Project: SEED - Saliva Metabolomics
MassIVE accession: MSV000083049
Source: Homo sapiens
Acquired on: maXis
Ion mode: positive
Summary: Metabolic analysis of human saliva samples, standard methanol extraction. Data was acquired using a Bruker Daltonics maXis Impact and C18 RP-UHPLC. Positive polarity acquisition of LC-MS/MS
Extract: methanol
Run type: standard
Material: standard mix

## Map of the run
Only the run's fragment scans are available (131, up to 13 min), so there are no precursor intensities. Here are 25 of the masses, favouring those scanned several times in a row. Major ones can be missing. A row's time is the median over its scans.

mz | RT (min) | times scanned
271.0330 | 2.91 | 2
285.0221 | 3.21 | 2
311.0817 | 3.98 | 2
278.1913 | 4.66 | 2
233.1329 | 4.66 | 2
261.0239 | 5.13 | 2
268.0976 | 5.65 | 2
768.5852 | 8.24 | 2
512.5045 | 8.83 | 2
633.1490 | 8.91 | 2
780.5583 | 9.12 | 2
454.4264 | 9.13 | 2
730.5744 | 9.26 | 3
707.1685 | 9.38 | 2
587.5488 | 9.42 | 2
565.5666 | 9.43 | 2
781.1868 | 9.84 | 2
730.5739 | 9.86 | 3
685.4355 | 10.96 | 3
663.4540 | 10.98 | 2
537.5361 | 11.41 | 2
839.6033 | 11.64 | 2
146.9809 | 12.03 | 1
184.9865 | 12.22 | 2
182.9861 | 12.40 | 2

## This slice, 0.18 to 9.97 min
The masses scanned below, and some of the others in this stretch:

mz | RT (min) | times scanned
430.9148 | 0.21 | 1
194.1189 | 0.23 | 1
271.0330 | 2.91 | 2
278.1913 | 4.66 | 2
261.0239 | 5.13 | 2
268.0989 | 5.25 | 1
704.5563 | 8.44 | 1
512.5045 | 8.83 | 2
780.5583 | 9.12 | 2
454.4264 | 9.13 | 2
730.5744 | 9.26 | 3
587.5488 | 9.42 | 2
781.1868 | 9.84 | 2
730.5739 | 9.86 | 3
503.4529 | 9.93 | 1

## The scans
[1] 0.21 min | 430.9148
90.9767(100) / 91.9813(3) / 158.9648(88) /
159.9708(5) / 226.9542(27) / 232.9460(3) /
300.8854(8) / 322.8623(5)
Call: Reads as salt cluster ion. Estimated probability 0.80.

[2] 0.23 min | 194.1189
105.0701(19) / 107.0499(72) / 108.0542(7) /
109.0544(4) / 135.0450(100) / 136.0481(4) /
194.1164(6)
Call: Ion formula probably C11H16NO2+. Estimated probability 0.79.
Assigned peaks: 194.1164 = precursor | 135.0450 = C8H7O2+ (C3H9N lost) | 107.0499 = C7H7O+ (C4H9NO lost) | 105.0701 = C8H9+ (C3H7NO2 lost)

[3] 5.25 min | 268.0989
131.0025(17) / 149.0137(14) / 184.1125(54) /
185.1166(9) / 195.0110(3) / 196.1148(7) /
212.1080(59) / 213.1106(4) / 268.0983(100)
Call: Ion formula probably C16H14NO3+. A better scan would help confirm this. Estimated probability 0.68.
Assigned peaks: 268.0983 = precursor | 212.1080 = C14H14NO+ (C2O2 lost) | 184.1125 = C13H14N+ (C3O3 lost)

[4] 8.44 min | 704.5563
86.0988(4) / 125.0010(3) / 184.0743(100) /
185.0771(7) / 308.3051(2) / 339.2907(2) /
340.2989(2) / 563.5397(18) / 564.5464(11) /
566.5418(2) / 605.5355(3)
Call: Ion formula probably C39H79NO7P+. Estimated probability 0.87. Likely class: Glycerophospholipids.
Assigned peaks: 563.5397 = C37H71O3+

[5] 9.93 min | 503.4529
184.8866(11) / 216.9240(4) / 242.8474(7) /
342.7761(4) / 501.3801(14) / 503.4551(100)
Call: Ion formula C30H60N2NaO2+; adduct and structure open. Another ion of the same compound would help confirm this.

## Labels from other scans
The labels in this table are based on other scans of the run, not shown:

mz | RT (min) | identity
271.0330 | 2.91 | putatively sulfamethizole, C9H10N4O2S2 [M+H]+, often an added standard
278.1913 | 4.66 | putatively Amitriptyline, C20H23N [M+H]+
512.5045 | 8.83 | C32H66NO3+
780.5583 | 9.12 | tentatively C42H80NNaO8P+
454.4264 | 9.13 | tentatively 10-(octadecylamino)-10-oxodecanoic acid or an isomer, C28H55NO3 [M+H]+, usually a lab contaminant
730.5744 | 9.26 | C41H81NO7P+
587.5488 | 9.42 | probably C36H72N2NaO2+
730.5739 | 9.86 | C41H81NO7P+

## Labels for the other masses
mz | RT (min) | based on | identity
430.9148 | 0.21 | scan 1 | probably a salt cluster ion
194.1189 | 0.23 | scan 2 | tentatively C11H16NO2+
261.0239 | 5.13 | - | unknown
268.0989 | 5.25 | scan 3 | tentatively C16H14NO3+
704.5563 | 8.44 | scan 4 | tentatively C39H79NO7P+
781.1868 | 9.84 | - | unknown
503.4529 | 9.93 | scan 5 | probably C30H60N2NaO2+